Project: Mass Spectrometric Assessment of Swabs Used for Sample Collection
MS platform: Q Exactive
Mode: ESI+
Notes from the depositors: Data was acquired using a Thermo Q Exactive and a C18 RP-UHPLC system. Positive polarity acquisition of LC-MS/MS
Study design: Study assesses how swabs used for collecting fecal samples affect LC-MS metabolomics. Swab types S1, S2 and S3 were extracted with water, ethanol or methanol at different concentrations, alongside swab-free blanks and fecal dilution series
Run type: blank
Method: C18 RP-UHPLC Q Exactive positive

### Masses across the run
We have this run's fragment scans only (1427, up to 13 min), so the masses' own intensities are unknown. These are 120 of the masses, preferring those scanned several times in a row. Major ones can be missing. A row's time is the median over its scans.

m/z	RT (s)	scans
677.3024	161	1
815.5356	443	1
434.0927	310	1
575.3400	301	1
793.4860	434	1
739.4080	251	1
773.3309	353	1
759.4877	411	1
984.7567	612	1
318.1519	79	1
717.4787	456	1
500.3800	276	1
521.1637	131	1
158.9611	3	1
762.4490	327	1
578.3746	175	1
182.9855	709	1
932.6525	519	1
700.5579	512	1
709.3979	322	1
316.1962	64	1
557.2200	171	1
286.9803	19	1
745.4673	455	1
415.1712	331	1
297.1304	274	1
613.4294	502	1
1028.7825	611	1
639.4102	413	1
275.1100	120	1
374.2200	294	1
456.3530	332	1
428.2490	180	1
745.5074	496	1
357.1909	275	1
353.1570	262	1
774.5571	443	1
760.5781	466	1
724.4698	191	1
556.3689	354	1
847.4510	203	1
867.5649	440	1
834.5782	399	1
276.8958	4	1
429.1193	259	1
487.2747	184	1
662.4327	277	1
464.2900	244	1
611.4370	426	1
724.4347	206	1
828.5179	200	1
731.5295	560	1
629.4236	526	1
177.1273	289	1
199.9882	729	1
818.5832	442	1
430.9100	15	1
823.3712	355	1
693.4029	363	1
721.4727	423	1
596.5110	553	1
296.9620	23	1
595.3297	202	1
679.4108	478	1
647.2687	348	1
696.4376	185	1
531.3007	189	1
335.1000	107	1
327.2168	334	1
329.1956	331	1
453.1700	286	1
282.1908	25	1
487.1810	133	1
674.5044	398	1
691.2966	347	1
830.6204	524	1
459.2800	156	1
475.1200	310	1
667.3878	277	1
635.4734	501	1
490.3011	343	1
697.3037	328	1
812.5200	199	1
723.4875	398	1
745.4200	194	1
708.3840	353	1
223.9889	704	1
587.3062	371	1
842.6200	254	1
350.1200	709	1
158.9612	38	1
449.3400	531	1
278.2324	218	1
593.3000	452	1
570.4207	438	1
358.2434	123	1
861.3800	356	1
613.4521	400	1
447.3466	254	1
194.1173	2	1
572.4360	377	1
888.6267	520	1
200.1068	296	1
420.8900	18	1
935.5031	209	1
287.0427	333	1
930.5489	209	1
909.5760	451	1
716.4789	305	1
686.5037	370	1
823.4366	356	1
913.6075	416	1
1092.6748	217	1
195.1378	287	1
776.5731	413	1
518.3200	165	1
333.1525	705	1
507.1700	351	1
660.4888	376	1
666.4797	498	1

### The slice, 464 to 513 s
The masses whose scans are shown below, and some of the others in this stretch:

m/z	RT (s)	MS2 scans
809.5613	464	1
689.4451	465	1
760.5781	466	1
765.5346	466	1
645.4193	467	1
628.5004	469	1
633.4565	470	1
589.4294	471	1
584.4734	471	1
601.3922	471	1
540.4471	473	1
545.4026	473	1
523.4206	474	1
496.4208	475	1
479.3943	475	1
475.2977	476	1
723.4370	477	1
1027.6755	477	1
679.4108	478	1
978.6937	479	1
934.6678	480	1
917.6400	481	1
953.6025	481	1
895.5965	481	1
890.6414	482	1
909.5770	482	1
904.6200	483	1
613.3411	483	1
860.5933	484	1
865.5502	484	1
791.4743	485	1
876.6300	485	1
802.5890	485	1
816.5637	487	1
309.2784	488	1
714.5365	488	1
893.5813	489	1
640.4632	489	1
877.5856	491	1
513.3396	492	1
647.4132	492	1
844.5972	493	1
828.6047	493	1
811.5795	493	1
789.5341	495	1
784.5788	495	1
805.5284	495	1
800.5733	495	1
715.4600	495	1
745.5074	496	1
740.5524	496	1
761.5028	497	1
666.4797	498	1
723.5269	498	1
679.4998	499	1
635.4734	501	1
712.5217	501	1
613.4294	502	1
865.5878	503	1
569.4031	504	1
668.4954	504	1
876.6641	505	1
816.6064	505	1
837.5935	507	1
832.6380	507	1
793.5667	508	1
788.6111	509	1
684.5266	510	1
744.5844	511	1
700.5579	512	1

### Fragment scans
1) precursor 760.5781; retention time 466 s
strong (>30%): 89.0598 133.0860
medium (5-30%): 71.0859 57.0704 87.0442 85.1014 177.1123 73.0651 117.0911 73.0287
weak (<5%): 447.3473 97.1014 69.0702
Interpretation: Tentatively CCCCCCCCCCCCCCOCCOCCOCCOCCOCCOCCOCCOCCOCCOCCOCCOCCO or a related isomer (C38H78O13, [M+NH4]+). (p = 0.53). Class: Organooxygen compounds.
Peak formulas, by exact mass: m/z 57.0704 C4H9+; m/z 69.0702 C5H9+; m/z 71.0859 C5H11+; m/z 73.0287 C3H5O2+; m/z 73.0651 C4H9O+; m/z 85.1014 C6H13+; m/z 87.0442 C4H7O2+; m/z 89.0598 C4H9O2+; m/z 97.1014 C7H13+; m/z 117.0911 C6H13O2+

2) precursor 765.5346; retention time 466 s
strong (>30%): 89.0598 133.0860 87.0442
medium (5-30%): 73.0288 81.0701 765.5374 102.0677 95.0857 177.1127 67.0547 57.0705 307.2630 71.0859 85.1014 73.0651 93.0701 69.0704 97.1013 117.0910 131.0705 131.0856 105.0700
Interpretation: Comes out with scan 1, and together they fit one molecule, C38H78O13, as [M+NH4]+ there and [M+Na]+ here. That would make the ion C38H78NaO13+.
Peak formulas, by exact mass: m/z 57.0705 C4H9+; m/z 67.0547 C5H7+; m/z 69.0704 C5H9+; m/z 71.0859 C5H11+; m/z 73.0288 C3H5O2+; m/z 73.0651 C4H9O+; m/z 81.0701 C6H9+; m/z 85.1014 C6H13+; m/z 87.0442 C4H7O2+; m/z 89.0598 C4H9O2+; m/z 93.0701 C7H9+; m/z 95.0857 C7H11+; m/z 97.1013 C7H13+; m/z 105.0700 C8H9+; m/z 117.0910 C6H13O2+; m/z 131.0705 C6H11O3+; m/z 131.0856 C10H11+; m/z 765.5374 C38H78NaO13+ precursor

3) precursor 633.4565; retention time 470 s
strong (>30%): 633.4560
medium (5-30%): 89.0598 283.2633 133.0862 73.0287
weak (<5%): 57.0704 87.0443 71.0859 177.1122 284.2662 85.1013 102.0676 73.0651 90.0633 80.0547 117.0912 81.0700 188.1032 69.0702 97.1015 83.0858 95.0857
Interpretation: Likely formula C32H66O10 ([M+Na]+, ion C32H66NaO10+). (p = 0.90). Class: Organooxygen compounds. Another ion of the same compound would help confirm this.
Peak formulas, by exact mass: m/z 57.0704 C4H9+; m/z 69.0702 C5H9+; m/z 71.0859 C5H11+; m/z 73.0287 C3H5O2+; m/z 73.0651 C4H9O+; m/z 81.0700 C6H9+; m/z 83.0858 C6H11+; m/z 85.1013 C6H13+; m/z 87.0443 C4H7O2+; m/z 89.0598 C4H9O2+; m/z 95.0857 C7H11+; m/z 97.1015 C7H13+; m/z 117.0912 C6H13O2+; m/z 283.2633 C18H35O2+; m/z 633.4560 C32H66NaO10+ precursor

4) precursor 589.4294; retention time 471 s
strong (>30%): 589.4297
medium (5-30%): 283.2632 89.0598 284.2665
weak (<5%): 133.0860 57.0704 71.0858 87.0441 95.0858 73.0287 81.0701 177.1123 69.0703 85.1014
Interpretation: Likely formula C30H62O9 ([M+Na]+, ion C30H62NaO9+). Another ion of the same compound would help confirm this. (p = 0.92).
Peak formulas, by exact mass: m/z 57.0704 C4H9+; m/z 69.0703 C5H9+; m/z 71.0858 C5H11+; m/z 73.0287 C3H5O2+; m/z 81.0701 C6H9+; m/z 85.1014 C6H13+; m/z 87.0441 C4H7O2+; m/z 89.0598 C4H9O2+; m/z 95.0858 C7H11+; m/z 283.2632 C18H35O2+; m/z 589.4297 C30H62NaO9+ precursor

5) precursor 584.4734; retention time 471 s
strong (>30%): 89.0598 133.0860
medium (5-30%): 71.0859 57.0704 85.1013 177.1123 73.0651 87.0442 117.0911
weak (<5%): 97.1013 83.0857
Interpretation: Comes out with scan 4, and the two masses fit one molecule, C30H62O9, as [M+Na]+ there and [M+NH4]+ here. Tentatively CCCCCCCCCCCCCCOCCOCCOCCOCCOCCOCCOCCOCCO or a related isomer (C30H62O9, [M+NH4]+). (p = 0.52). Class: Organooxygen compounds.
Peak formulas, by exact mass: m/z 57.0704 C4H9+; m/z 71.0859 C5H11+; m/z 73.0651 C4H9O+; m/z 83.0857 C6H11+; m/z 85.1013 C6H13+; m/z 87.0442 C4H7O2+; m/z 89.0598 C4H9O2+; m/z 97.1013 C7H13+; m/z 117.0911 C6H13O2+
Structure candidates for C30H62O9 [M+NH4]+, most likely first: CCCCCCCCCCCCCCOCCOCCOCCOCCOCCOCCOCCOCCO: 31%; something else: 69%

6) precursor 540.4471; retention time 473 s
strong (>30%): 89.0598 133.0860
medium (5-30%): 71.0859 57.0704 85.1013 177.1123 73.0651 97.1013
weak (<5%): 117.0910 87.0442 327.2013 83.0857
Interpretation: Tentatively CCCCCCCCCCCCCCOCCOCCOCCOCCOCCOCCOCCO or a related isomer (C28H58O8, [M+NH4]+). (p = 0.52). Class: Organooxygen compounds.
Peak formulas, by exact mass: m/z 57.0704 C4H9+; m/z 71.0859 C5H11+; m/z 73.0651 C4H9O+; m/z 83.0857 C6H11+; m/z 85.1013 C6H13+; m/z 87.0442 C4H7O2+; m/z 97.1013 C7H13+; m/z 117.0910 C6H13O2+; m/z 327.2013 C14H31O8+
Structure candidates for C28H58O8 [M+NH4]+, most likely first: CCCCCCCCCCCCCCOCCOCCOCCOCCOCCOCCOCCO: 30%; something else: 70%

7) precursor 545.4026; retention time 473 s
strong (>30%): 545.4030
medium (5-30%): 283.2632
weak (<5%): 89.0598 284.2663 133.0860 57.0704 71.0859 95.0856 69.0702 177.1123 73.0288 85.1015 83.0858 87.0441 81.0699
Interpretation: Appears at about the same time as scan 6, and together they fit one molecule, C28H58O8, as [M+NH4]+ there and [M+Na]+ here. The ion is then C28H58NaO8+.
Peak formulas, by exact mass: m/z 57.0704 C4H9+; m/z 69.0702 C5H9+; m/z 71.0859 C5H11+; m/z 73.0288 C3H5O2+; m/z 81.0699 C6H9+; m/z 83.0858 C6H11+; m/z 85.1015 C6H13+; m/z 87.0441 C4H7O2+; m/z 95.0856 C7H11+; m/z 283.2632 C18H35O2+; m/z 545.4030 C28H58NaO8+ precursor

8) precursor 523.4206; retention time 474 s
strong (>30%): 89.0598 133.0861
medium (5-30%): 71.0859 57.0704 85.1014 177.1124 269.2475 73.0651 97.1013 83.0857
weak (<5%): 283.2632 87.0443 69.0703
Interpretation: Elutes with scan 6, and together they fit one molecule, C28H58O8, as [M+NH4]+ there and [M+H]+ here. That would make the ion C28H59O8+.
Peak formulas, by exact mass: m/z 57.0704 C4H9+; m/z 69.0703 C5H9+; m/z 71.0859 C5H11+; m/z 73.0651 C4H9O+; m/z 83.0857 C6H11+; m/z 85.1014 C6H13+; m/z 87.0443 C4H7O2+; m/z 97.1013 C7H13+; m/z 269.2475 C17H33O2+; m/z 283.2632 C18H35O2+
Structure candidates for C28H58O8 [M+H]+, most likely first: CCCCCCCCCCCCCCOCCOCCOCCOCCOCCOCCOCCO: 48%; CCCCCCCCCCCC(C)COCCOCCOCCOCCOCCOCCOCCO (in silico): 3%; something else: 49%

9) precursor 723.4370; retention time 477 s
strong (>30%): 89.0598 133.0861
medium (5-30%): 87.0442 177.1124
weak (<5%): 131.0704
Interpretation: HO-PEG16-OH, OCCOCCOCCOCCOCCOCCOCCOCCOCCOCCOCCOCCOCCOCCOCCOCCO or a close isomer (C32H66O17, [M+H]+). (p = 0.95). Class: Organooxygen compounds.
Peak formulas, by exact mass: m/z 87.0442 C4H7O2+; m/z 89.0598 C4H9O2+; m/z 131.0704 C6H11O3+
Structure candidates for C32H66O17 [M+H]+, most likely first: HO-PEG16-OH, OCCOCCOCCOCCOCCOCCOCCOCCOCCOCCOCCOCCOCCOCCOCCOCCO: 47%; something else: 53%

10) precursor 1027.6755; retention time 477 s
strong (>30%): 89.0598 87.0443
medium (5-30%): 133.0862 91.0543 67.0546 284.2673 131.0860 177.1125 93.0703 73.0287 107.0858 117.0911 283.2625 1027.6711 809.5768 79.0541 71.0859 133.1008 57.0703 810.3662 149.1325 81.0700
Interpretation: Fragments with one fitting formula: 149.1325 C11H17+, 131.0860 C10H11+, 107.0858 C8H11+, 93.0703 C7H9+, 91.0543 C7H7+, 89.0598 C4H9O2+, 87.0443 C4H7O2+, 81.0700 C6H9+, 79.0541 C6H7+, 73.0287 C3H5O2+, 71.0859 C5H11+, 67.0546 C5H7+, 57.0703 C4H9+. Possible markers: 91.0543 (benzyl or tropylium), 89.0598 (polyethylene glycol unit). No confident formula. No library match.

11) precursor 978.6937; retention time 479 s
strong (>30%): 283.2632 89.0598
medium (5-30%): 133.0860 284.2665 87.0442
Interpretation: Likely formula C48H96O18 ([M+NH4]+, ion C48H100NO18+). (p = 0.92).
Peak formulas, by exact mass: m/z 87.0442 C4H7O2+; m/z 89.0598 C4H9O2+; m/z 283.2632 C18H35O2+
Structure candidates for C48H96O18 [M+NH4]+, most likely first: CCCCCCCCCCCCCCCC(=O)OCCOCCOCCOCCOCCOCCOCCOCCOCCOCCOCCOCCOCCOCCOCCOCCO (in silico): 22%; something else: 78%

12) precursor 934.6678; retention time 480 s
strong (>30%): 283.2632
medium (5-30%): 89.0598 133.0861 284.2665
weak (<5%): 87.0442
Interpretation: Likely CCCCCCCCCCCCCCCC(=O)OCCOCCOCCOCCOCCOCCOCCOCCOCCOCCOCCOCCOCCOCCOCCO or a close isomer (C46H92O17, [M+NH4]+). (p = 0.71).
Peak formulas, by exact mass: m/z 87.0442 C4H7O2+; m/z 89.0598 C4H9O2+; m/z 283.2632 C18H35O2+

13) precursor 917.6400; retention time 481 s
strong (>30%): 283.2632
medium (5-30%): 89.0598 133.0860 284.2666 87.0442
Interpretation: Appears at about the same time as scan 12, and the two masses fit one molecule, C46H92O17, as [M+NH4]+ there and [M+H]+ here. That would make the ion C46H93O17+.
Peak formulas, by exact mass: m/z 87.0442 C4H7O2+; m/z 89.0598 C4H9O2+; m/z 283.2632 C18H35O2+

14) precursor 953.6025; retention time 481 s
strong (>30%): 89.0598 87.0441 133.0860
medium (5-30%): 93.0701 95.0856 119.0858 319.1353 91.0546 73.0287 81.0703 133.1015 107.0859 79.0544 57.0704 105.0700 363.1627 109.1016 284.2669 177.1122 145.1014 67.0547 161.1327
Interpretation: Fragments with one fitting formula: 161.1327 C12H17+, 145.1014 C11H13+, 119.0858 C9H11+, 109.1016 C8H13+, 107.0859 C8H11+, 105.0700 C8H9+, 95.0856 C7H11+, 93.0701 C7H9+, 91.0546 C7H7+, 89.0598 C4H9O2+, 87.0441 C4H7O2+, 81.0703 C6H9+, 79.0544 C6H7+, 73.0287 C3H5O2+, 67.0547 C5H7+, 57.0704 C4H9+. Possible markers: 89.0598 (polyethylene glycol unit). No confident formula. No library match.

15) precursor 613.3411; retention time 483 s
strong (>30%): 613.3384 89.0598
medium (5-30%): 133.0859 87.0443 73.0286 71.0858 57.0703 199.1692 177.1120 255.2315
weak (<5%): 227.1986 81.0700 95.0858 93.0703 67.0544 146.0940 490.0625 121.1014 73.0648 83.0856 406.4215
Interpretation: [M+Na]+ of C26H54O14; best candidate, uncertain: HO-PEG13-OH, OCCOCCOCCOCCOCCOCCOCCOCCOCCOCCOCCOCCOCCO. Another ion of the same compound would help confirm this. (p = 0.70).
Peak formulas, by exact mass: m/z 57.0703 C4H9+; m/z 67.0544 C5H7+; m/z 71.0858 C5H11+; m/z 73.0286 C3H5O2+; m/z 73.0648 C4H9O+; m/z 81.0700 C6H9+; m/z 83.0856 C6H11+; m/z 87.0443 C4H7O2+; m/z 89.0598 C4H9O2+; m/z 93.0703 C7H9+; m/z 95.0858 C7H11+; m/z 121.1014 C9H13+; m/z 199.1692 C12H23O2+; m/z 255.2315 C16H31O2+; m/z 613.3384 C26H54NaO14+ precursor

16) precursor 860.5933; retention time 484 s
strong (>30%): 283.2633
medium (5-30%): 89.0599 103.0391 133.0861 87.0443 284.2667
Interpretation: Likely formula C42H82O16 ([M+NH4]+, ion C42H86NO16+). (p = 0.97). Class: Carboxylic acids and derivatives.
Peak formulas, by exact mass: m/z 87.0443 C4H7O2+; m/z 89.0599 C4H9O2+; m/z 103.0391 C4H7O3+; m/z 283.2633 C18H35O2+

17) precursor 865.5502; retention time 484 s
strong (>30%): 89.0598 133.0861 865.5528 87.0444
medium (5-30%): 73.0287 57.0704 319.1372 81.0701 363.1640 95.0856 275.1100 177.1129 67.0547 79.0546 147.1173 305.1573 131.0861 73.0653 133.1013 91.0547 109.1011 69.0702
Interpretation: Elutes with scan 16, and the two masses fit one molecule, C42H82O16, as [M+NH4]+ there and [M+Na]+ here. The ion is then C42H82NaO16+.
Peak formulas, by exact mass: m/z 57.0704 C4H9+; m/z 67.0547 C5H7+; m/z 69.0702 C5H9+; m/z 73.0287 C3H5O2+; m/z 73.0653 C4H9O+; m/z 79.0546 C6H7+; m/z 81.0701 C6H9+; m/z 87.0444 C4H7O2+; m/z 89.0598 C4H9O2+; m/z 91.0547 C7H7+; m/z 95.0856 C7H11+; m/z 109.1011 C8H13+; m/z 131.0861 C10H11+; m/z 147.1173 C11H15+; m/z 275.1100 C10H20NaO7+; m/z 305.1573 C12H26NaO7+; m/z 865.5528 C42H82NaO16+ precursor

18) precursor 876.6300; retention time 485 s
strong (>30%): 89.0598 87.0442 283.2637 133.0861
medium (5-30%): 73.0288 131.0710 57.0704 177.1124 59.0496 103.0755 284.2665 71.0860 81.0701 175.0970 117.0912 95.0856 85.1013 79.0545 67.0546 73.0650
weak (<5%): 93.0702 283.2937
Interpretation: Fragments with one fitting formula: 131.0710 C6H11O3+, 95.0856 C7H11+, 89.0598 C4H9O2+, 87.0442 C4H7O2+, 85.1013 C6H13+, 81.0701 C6H9+, 79.0545 C6H7+, 73.0288 C3H5O2+, 71.0860 C5H11+, 67.0546 C5H7+, 59.0496 C3H7O+, 57.0704 C4H9+. Possible markers: 89.0598 (polyethylene glycol unit). No confident formula. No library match.

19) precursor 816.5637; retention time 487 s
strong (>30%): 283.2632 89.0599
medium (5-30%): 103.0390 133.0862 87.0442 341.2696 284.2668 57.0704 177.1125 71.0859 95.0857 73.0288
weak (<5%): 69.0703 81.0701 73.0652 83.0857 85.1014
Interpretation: Likely formula C40H78O15 ([M+NH4]+, ion C40H82NO15+). (p = 0.96).
Peak formulas, by exact mass: m/z 57.0704 C4H9+; m/z 69.0703 C5H9+; m/z 71.0859 C5H11+; m/z 73.0288 C3H5O2+; m/z 73.0652 C4H9O+; m/z 81.0701 C6H9+; m/z 83.0857 C6H11+; m/z 85.1014 C6H13+; m/z 87.0442 C4H7O2+; m/z 89.0599 C4H9O2+; m/z 95.0857 C7H11+; m/z 103.0390 C4H7O3+; m/z 283.2632 C18H35O2+; m/z 341.2696 C20H37O4+
Structure candidates for C40H78O15 [M+NH4]+, most likely first: CCCCCCCCCCCCCCCC(=O)OCCOCCOCCOCCOCCOCCOCCOCCOCCOCCOCCOCC(=O)O: 49%; something else: 51%

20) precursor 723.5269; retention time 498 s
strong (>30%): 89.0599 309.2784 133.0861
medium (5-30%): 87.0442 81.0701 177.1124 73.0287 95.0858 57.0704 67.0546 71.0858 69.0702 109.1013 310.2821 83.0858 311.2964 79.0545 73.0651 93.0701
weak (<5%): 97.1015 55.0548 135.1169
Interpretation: The ion is C38H75O12+. (p = 0.97).
Peak formulas, by exact mass: m/z 55.0548 C4H7+; m/z 57.0704 C4H9+; m/z 67.0546 C5H7+; m/z 69.0702 C5H9+; m/z 71.0858 C5H11+; m/z 73.0287 C3H5O2+; m/z 73.0651 C4H9O+; m/z 79.0545 C6H7+; m/z 81.0701 C6H9+; m/z 83.0858 C6H11+; m/z 87.0442 C4H7O2+; m/z 89.0599 C4H9O2+; m/z 93.0701 C7H9+; m/z 95.0858 C7H11+; m/z 97.1015 C7H13+; m/z 109.1013 C8H13+; m/z 135.1169 C10H15+; m/z 309.2784 C20H37O2+; m/z 311.2964 C20H39O2+

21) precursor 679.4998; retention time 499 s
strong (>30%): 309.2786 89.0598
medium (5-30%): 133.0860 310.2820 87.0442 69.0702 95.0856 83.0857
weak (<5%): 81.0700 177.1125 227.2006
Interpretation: Tentatively CCCCCCCCC=CCCCCCCCC(=O)OCCOCCOCCOCCOCCOCCOCCOCCOCCO or a related isomer (C36H70O11, [M+H]+). (p = 0.64). Class: Fatty Acyls.
Peak formulas, by exact mass: m/z 69.0702 C5H9+; m/z 81.0700 C6H9+; m/z 83.0857 C6H11+; m/z 87.0442 C4H7O2+; m/z 89.0598 C4H9O2+; m/z 95.0856 C7H11+; m/z 227.2006 C14H27O2+; m/z 309.2786 C20H37O2+

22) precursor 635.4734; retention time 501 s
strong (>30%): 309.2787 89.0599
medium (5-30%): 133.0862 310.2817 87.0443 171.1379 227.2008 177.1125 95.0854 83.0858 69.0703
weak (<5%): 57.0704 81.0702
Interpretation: Tentatively CCCCCCCCC=CCCCCCCCC(=O)OCCOCCOCCOCCOCCOCCOCCOCCO or a related isomer (C34H66O10, [M+H]+). (p = 0.64). Class: Fatty Acyls.
Peak formulas, by exact mass: m/z 57.0704 C4H9+; m/z 69.0703 C5H9+; m/z 81.0702 C6H9+; m/z 83.0858 C6H11+; m/z 87.0443 C4H7O2+; m/z 95.0854 C7H11+; m/z 171.1379 C10H19O2+; m/z 227.2008 C14H27O2+; m/z 309.2787 C20H37O2+

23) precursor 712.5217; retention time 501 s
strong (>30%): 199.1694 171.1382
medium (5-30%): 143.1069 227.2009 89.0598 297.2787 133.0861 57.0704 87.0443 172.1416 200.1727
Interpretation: [M+NH4]+ of C36H70O12; best candidate, uncertain: CCCCCCCCCC(=O)OCCOCCOCCOCCOCCOCCOCCOCCOCCOC(=O)CCCCCCC. (p = 0.66).
Peak formulas, by exact mass: m/z 57.0704 C4H9+; m/z 87.0443 C4H7O2+; m/z 89.0598 C4H9O2+; m/z 143.1069 C8H15O2+; m/z 171.1382 C10H19O2+; m/z 199.1694 C12H23O2+; m/z 227.2009 C14H27O2+; m/z 297.2787 C19H37O2+
Structure candidates for C36H70O12 [M+NH4]+, most likely first: CCCCCCCCCC(=O)OCCOCCOCCOCCOCCOCCOCCOCCOCCOC(=O)CCCCCCC: 66%; CCCCCCCCCC(=O)OCCOCCOCCOCCOCCOCCOCCOCCOCCOC(=O)C(CC)CCCC: 14%; CCCCCCCCCCCC(=O)OCCOCCOCCOCCOCCOCCOCCOCCOCCOC(=O)CCCCC: 3%; something else: 17%

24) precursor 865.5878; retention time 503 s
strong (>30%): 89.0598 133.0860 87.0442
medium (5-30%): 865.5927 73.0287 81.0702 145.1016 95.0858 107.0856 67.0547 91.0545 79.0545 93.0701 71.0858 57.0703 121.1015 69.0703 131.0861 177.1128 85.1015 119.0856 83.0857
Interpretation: Fragments with one fitting formula: 145.1016 C11H13+, 131.0861 C10H11+, 121.1015 C9H13+, 119.0856 C9H11+, 107.0856 C8H11+, 95.0858 C7H11+, 93.0701 C7H9+, 91.0545 C7H7+, 89.0598 C4H9O2+, 87.0442 C4H7O2+, 85.1015 C6H13+, 83.0857 C6H11+, 81.0702 C6H9+, 79.0545 C6H7+, 73.0287 C3H5O2+, 71.0858 C5H11+, 69.0703 C5H9+, 67.0547 C5H7+, 57.0703 C4H9+. Possible markers: 89.0598 (polyethylene glycol unit). No confident formula. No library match.

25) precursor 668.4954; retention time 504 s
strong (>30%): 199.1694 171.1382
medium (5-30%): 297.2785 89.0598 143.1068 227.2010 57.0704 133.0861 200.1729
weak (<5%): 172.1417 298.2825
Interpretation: [M+NH4]+ of C34H66O11; best candidate, uncertain: CCCCCCCCCC(=O)OCCOCCOCCOCCOCCOCCOCCOCCOC(=O)CCCCCCC. (p = 0.51).
Peak formulas, by exact mass: m/z 57.0704 C4H9+; m/z 89.0598 C4H9O2+; m/z 143.1068 C8H15O2+; m/z 171.1382 C10H19O2+; m/z 199.1694 C12H23O2+; m/z 227.2010 C14H27O2+; m/z 297.2785 C19H37O2+
Structure candidates for C34H66O11 [M+NH4]+, most likely first: CCCCCCCCCC(=O)OCCOCCOCCOCCOCCOCCOCCOCCOC(=O)CCCCCCC: 51%; CCCCCCCCCC(=O)OCCOCCOCCOCCOCCOCCOCCOCCOC(=O)C(CC)CCCC: 18%; something else: 31%

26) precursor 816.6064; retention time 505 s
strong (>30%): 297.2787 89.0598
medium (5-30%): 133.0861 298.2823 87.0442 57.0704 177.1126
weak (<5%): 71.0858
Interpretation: Likely formula C41H82O14 ([M+NH4]+, ion C41H86NO14+). (p = 0.90).
Peak formulas, by exact mass: m/z 57.0704 C4H9+; m/z 71.0858 C5H11+; m/z 87.0442 C4H7O2+; m/z 89.0598 C4H9O2+; m/z 297.2787 C19H37O2+
Structure candidates for C41H82O14 [M+NH4]+, most likely first: CCCCCCCCCCCCCCCCC(=O)OCCOCCOCCOCCOCCOCCOCCOCCOCCOCCOCCOCCO (in silico): 19%; something else: 81%

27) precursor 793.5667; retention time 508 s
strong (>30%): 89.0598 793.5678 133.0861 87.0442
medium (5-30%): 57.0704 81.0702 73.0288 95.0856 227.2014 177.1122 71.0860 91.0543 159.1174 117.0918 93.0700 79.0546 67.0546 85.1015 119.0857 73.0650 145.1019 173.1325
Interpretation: Likely formula C40H82O13 ([M+Na]+, ion C40H82NaO13+). (p = 0.92). Class: Organooxygen compounds. Another ion of the same compound would help confirm this.
Peak formulas, by exact mass: m/z 57.0704 C4H9+; m/z 67.0546 C5H7+; m/z 71.0860 C5H11+; m/z 73.0288 C3H5O2+; m/z 73.0650 C4H9O+; m/z 79.0546 C6H7+; m/z 81.0702 C6H9+; m/z 85.1015 C6H13+; m/z 87.0442 C4H7O2+; m/z 89.0598 C4H9O2+; m/z 91.0543 C7H7+; m/z 93.0700 C7H9+; m/z 95.0856 C7H11+; m/z 117.0918 C6H13O2+; m/z 119.0857 C9H11+; m/z 145.1019 C11H13+; m/z 159.1174 C12H15+; m/z 173.1325 C13H17+; m/z 227.2014 C14H27O2+; m/z 793.5678 C40H82NaO13+ precursor

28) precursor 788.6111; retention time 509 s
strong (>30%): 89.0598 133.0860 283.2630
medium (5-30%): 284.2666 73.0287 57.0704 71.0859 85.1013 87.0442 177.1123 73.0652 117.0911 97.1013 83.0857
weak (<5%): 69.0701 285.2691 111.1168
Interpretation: Comes out with scan 27, and together they fit one molecule, C40H82O13, as [M+Na]+ there and [M+NH4]+ here. So this ion is probably C40H86NO13+.
Peak formulas, by exact mass: m/z 57.0704 C4H9+; m/z 69.0701 C5H9+; m/z 71.0859 C5H11+; m/z 73.0287 C3H5O2+; m/z 73.0652 C4H9O+; m/z 83.0857 C6H11+; m/z 85.1013 C6H13+; m/z 87.0442 C4H7O2+; m/z 89.0598 C4H9O2+; m/z 97.1013 C7H13+; m/z 111.1168 C8H15+; m/z 117.0911 C6H13O2+; m/z 283.2630 C18H35O2+

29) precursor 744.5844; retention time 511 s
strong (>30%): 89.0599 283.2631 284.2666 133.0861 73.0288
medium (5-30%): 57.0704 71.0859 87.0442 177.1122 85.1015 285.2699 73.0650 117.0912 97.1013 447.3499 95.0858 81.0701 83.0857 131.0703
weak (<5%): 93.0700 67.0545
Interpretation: Likely CCCCCCCCCCCCCCCCOCCOCCOCCOCCOCCOCCOCCOCCOCCOCCOCCO or a close isomer (C38H78O12, [M+NH4]+). (p = 0.73).
Peak formulas, by exact mass: m/z 57.0704 C4H9+; m/z 67.0545 C5H7+; m/z 71.0859 C5H11+; m/z 73.0288 C3H5O2+; m/z 73.0650 C4H9O+; m/z 81.0701 C6H9+; m/z 83.0857 C6H11+; m/z 85.1015 C6H13+; m/z 87.0442 C4H7O2+; m/z 89.0599 C4H9O2+; m/z 93.0700 C7H9+; m/z 95.0858 C7H11+; m/z 97.1013 C7H13+; m/z 117.0912 C6H13O2+; m/z 131.0703 C6H11O3+; m/z 283.2631 C18H35O2+

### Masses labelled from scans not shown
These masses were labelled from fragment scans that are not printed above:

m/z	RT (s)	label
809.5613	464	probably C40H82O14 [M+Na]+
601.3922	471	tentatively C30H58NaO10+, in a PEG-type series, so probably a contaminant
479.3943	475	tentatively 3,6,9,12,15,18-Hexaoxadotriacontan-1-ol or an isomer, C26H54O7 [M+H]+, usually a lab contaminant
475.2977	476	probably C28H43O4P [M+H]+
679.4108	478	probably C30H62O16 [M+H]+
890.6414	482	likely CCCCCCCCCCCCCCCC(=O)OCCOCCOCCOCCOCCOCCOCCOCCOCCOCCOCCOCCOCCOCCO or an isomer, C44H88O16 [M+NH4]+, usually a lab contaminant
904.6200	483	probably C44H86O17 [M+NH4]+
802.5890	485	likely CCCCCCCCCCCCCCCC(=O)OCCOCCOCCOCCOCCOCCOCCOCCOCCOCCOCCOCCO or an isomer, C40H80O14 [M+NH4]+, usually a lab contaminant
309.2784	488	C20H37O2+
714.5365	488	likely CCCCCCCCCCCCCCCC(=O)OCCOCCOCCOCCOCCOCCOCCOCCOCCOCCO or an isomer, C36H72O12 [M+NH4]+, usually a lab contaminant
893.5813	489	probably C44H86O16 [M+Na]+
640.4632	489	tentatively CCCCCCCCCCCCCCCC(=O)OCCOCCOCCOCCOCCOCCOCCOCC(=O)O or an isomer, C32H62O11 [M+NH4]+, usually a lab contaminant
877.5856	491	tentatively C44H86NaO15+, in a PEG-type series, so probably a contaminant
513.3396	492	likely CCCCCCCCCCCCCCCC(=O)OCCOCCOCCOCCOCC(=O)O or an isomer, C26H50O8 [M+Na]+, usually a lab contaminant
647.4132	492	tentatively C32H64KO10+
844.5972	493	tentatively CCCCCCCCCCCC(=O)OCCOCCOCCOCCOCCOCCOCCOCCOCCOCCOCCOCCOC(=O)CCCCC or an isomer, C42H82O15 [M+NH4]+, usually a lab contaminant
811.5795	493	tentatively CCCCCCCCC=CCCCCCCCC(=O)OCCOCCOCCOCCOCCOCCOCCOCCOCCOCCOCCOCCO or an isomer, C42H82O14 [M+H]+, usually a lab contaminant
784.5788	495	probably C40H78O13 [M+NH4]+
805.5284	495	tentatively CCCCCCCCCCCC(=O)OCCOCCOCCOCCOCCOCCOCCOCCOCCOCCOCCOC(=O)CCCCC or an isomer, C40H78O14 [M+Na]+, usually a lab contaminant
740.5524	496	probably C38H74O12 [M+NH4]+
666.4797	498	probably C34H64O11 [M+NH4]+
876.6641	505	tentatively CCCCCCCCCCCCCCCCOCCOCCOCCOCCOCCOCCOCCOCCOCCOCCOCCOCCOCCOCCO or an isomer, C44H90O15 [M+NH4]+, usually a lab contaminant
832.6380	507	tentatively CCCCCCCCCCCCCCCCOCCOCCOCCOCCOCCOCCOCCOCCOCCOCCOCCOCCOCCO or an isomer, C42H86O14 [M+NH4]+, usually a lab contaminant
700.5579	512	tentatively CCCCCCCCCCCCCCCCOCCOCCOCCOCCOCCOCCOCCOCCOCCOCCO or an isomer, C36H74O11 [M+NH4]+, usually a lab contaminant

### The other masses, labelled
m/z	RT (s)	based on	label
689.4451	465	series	likely an ethoxylated polymer, one of a series 44.026 Da apart in neutral mass
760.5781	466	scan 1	tentatively CCCCCCCCCCCCCCOCCOCCOCCOCCOCCOCCOCCOCCOCCOCCOCCOCCO or an isomer, C38H78O13 [M+NH4]+, usually a lab contaminant
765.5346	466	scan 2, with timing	probably [M+Na]+ of the molecule that gives 760.5781 (C38H78O13), usually a lab contaminant
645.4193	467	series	likely an ethoxylated polymer, one of a series 44.026 Da apart in neutral mass
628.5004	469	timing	probably [M+NH4]+ of the molecule that gives 633.4565 (C32H66O10)
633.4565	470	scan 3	probably C32H66O10 [M+Na]+
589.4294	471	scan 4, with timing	probably [M+Na]+ of the molecule that gives 584.4734 (tentatively CCCCCCCCCCCCCCOCCOCCOCCOCCOCCOCCOCCOCCO or an isomer), usually a lab contaminant
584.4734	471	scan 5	tentatively CCCCCCCCCCCCCCOCCOCCOCCOCCOCCOCCOCCOCCO or an isomer, C30H62O9 [M+NH4]+, usually a lab contaminant
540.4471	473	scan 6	tentatively CCCCCCCCCCCCCCOCCOCCOCCOCCOCCOCCOCCO or an isomer, C28H58O8 [M+NH4]+, usually a lab contaminant
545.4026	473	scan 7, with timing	probably [M+Na]+ of the molecule that gives 540.4471 (tentatively CCCCCCCCCCCCCCOCCOCCOCCOCCOCCOCCOCCO or an isomer), usually a lab contaminant
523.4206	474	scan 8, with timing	probably [M+H]+ of the molecule that gives 540.4471 (tentatively CCCCCCCCCCCCCCOCCOCCOCCOCCOCCOCCOCCO or an isomer), usually a lab contaminant
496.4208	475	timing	probably [M+NH4]+ of the molecule that gives 479.3943 (tentatively 3,6,9,12,15,18-Hexaoxadotriacontan-1-ol or an isomer), usually a lab contaminant
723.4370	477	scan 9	HO-PEG16-OH or an isomer, C32H66O17 [M+H]+, usually a lab contaminant
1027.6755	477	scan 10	not assigned
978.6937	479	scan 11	probably C48H96O18 [M+NH4]+
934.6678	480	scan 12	likely CCCCCCCCCCCCCCCC(=O)OCCOCCOCCOCCOCCOCCOCCOCCOCCOCCOCCOCCOCCOCCOCCO or an isomer, C46H92O17 [M+NH4]+, usually a lab contaminant
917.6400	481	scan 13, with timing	probably [M+H]+ of the molecule that gives 934.6678 (C46H92O17), usually a lab contaminant
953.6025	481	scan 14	not assigned
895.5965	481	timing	probably [M+Na]+ of the molecule that gives 890.6414 (C44H88O16), usually a lab contaminant
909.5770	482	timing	probably [M+Na]+ of the molecule that gives 904.6200 (C44H86O17)
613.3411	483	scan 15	tentatively HO-PEG13-OH, C26H54O14 [M+Na]+, usually a lab contaminant
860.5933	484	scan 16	probably C42H82O16 [M+NH4]+
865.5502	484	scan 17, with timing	probably [M+Na]+ of the molecule that gives 860.5933 (C42H82O16)
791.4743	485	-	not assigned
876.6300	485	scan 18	not assigned
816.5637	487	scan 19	probably C40H78O15 [M+NH4]+
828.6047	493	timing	probably [M+NH4]+ of the molecule that gives 811.5795 (C42H82O14), usually a lab contaminant
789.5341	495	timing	probably [M+Na]+ of the molecule that gives 784.5788 (C40H78O13)
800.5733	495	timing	probably [M+NH4]+ of the molecule that gives 805.5284 (C40H78O14), usually a lab contaminant
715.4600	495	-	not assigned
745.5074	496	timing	probably [M+Na]+ of the molecule that gives 740.5524 (C38H74O12)
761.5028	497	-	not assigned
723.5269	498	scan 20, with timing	probably [M+H]+ of the molecule that gives 740.5524 (C38H74O12)
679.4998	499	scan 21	tentatively CCCCCCCCC=CCCCCCCCC(=O)OCCOCCOCCOCCOCCOCCOCCOCCOCCO or an isomer, C36H70O11 [M+H]+, usually a lab contaminant
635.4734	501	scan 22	tentatively CCCCCCCCC=CCCCCCCCC(=O)OCCOCCOCCOCCOCCOCCOCCOCCO or an isomer, C34H66O10 [M+H]+, usually a lab contaminant
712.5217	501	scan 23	tentatively CCCCCCCCCC(=O)OCCOCCOCCOCCOCCOCCOCCOCCOCCOC(=O)CCCCCCC, C36H70O12 [M+NH4]+, usually a lab contaminant
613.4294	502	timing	probably [M+H-2H2O]+ of the molecule that gives 666.4797 (C34H64O11)
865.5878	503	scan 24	not assigned
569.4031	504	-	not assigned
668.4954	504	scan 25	tentatively CCCCCCCCCC(=O)OCCOCCOCCOCCOCCOCCOCCOCCOC(=O)CCCCCCC, C34H66O11 [M+NH4]+, usually a lab contaminant
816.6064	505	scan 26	probably C41H82O14 [M+NH4]+
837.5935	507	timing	probably [M+Na]+ of the molecule that gives 832.6380 (C42H86O14), usually a lab contaminant
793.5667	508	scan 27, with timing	probably [M+Na]+ of the molecule that gives 788.6111 (C40H82O13)
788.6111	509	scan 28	probably C40H82O13 [M+NH4]+
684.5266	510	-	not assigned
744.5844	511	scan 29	likely CCCCCCCCCCCCCCCCOCCOCCOCCOCCOCCOCCOCCOCCOCCOCCOCCO or an isomer, C38H78O12 [M+NH4]+, usually a lab contaminant

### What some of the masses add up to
- At 466 s, 2 masses probably come from one molecule, tentatively CCCCCCCCCCCCCCOCCOCCOCCOCCOCCOCCOCCOCCOCCOCCOCCOCCO or an isomer (C38H78O13), usually a lab contaminant: 760.5781 [M+NH4]+ and 765.5346 [M+Na]+.
- At 470 s, 2 masses probably come from one molecule, C32H66O10: 633.4565 [M+Na]+ and 628.5004 [M+NH4]+.
- At 471 s, 2 masses probably come from one molecule, tentatively CCCCCCCCCCCCCCOCCOCCOCCOCCOCCOCCOCCOCCO or an isomer (C30H62O9), usually a lab contaminant: 584.4734 [M+NH4]+ and 589.4294 [M+Na]+.
- At 473 s, 3 masses probably come from one molecule, tentatively CCCCCCCCCCCCCCOCCOCCOCCOCCOCCOCCOCCO or an isomer (C28H58O8), usually a lab contaminant: 540.4471 [M+NH4]+, 523.4206 [M+H]+ and 545.4026 [M+Na]+.
- At 475 s, 2 masses probably come from one molecule, tentatively 3,6,9,12,15,18-Hexaoxadotriacontan-1-ol or an isomer (C26H54O7), usually a lab contaminant: 479.3943 [M+H]+ and 496.4208 [M+NH4]+.
- At 480 s, 2 masses probably come from one molecule, likely CCCCCCCCCCCCCCCC(=O)OCCOCCOCCOCCOCCOCCOCCOCCOCCOCCOCCOCCOCCOCCOCCO or an isomer (C46H92O17), usually a lab contaminant: 934.6678 [M+NH4]+ and 917.6400 [M+H]+.
- At 482 s, 2 masses probably come from one molecule, likely CCCCCCCCCCCCCCCC(=O)OCCOCCOCCOCCOCCOCCOCCOCCOCCOCCOCCOCCOCCOCCO or an isomer (C44H88O16), usually a lab contaminant: 890.6414 [M+NH4]+ and 895.5965 [M+Na]+.
- At 483 s, 2 masses probably come from one molecule, C44H86O17: 904.6200 [M+NH4]+ and 909.5770 [M+Na]+.
- At 484 s, 2 masses probably come from one molecule, C42H82O16: 860.5933 [M+NH4]+ and 865.5502 [M+Na]+.
- At 493 s, 2 masses probably come from one molecule, tentatively CCCCCCCCC=CCCCCCCCC(=O)OCCOCCOCCOCCOCCOCCOCCOCCOCCOCCOCCOCCO or an isomer (C42H82O14), usually a lab contaminant: 811.5795 [M+H]+ and 828.6047 [M+NH4]+.
- At 495 s, 2 masses probably come from one molecule, C40H78O13: 784.5788 [M+NH4]+ and 789.5341 [M+Na]+.
- At 495 s, 2 masses probably come from one molecule, tentatively CCCCCCCCCCCC(=O)OCCOCCOCCOCCOCCOCCOCCOCCOCCOCCOCCOC(=O)CCCCC or an isomer (C40H78O14), usually a lab contaminant: 805.5284 [M+Na]+ and 800.5733 [M+NH4]+.
- At 496 s, 3 masses probably come from one molecule, C38H74O12: 740.5524 [M+NH4]+, 723.5269 [M+H]+ and 745.5074 [M+Na]+.
- At 498 s, 2 masses probably come from one molecule, C34H64O11: 666.4797 [M+NH4]+ and 613.4294 [M+H-2H2O]+.
- At 507 s, 2 masses probably come from one molecule, tentatively CCCCCCCCCCCCCCCCOCCOCCOCCOCCOCCOCCOCCOCCOCCOCCOCCOCCOCCO or an isomer (C42H86O14), usually a lab contaminant: 832.6380 [M+NH4]+ and 837.5935 [M+Na]+.
- At 509 s, 2 masses probably come from one molecule, C40H82O13: 788.6111 [M+NH4]+ and 793.5667 [M+Na]+.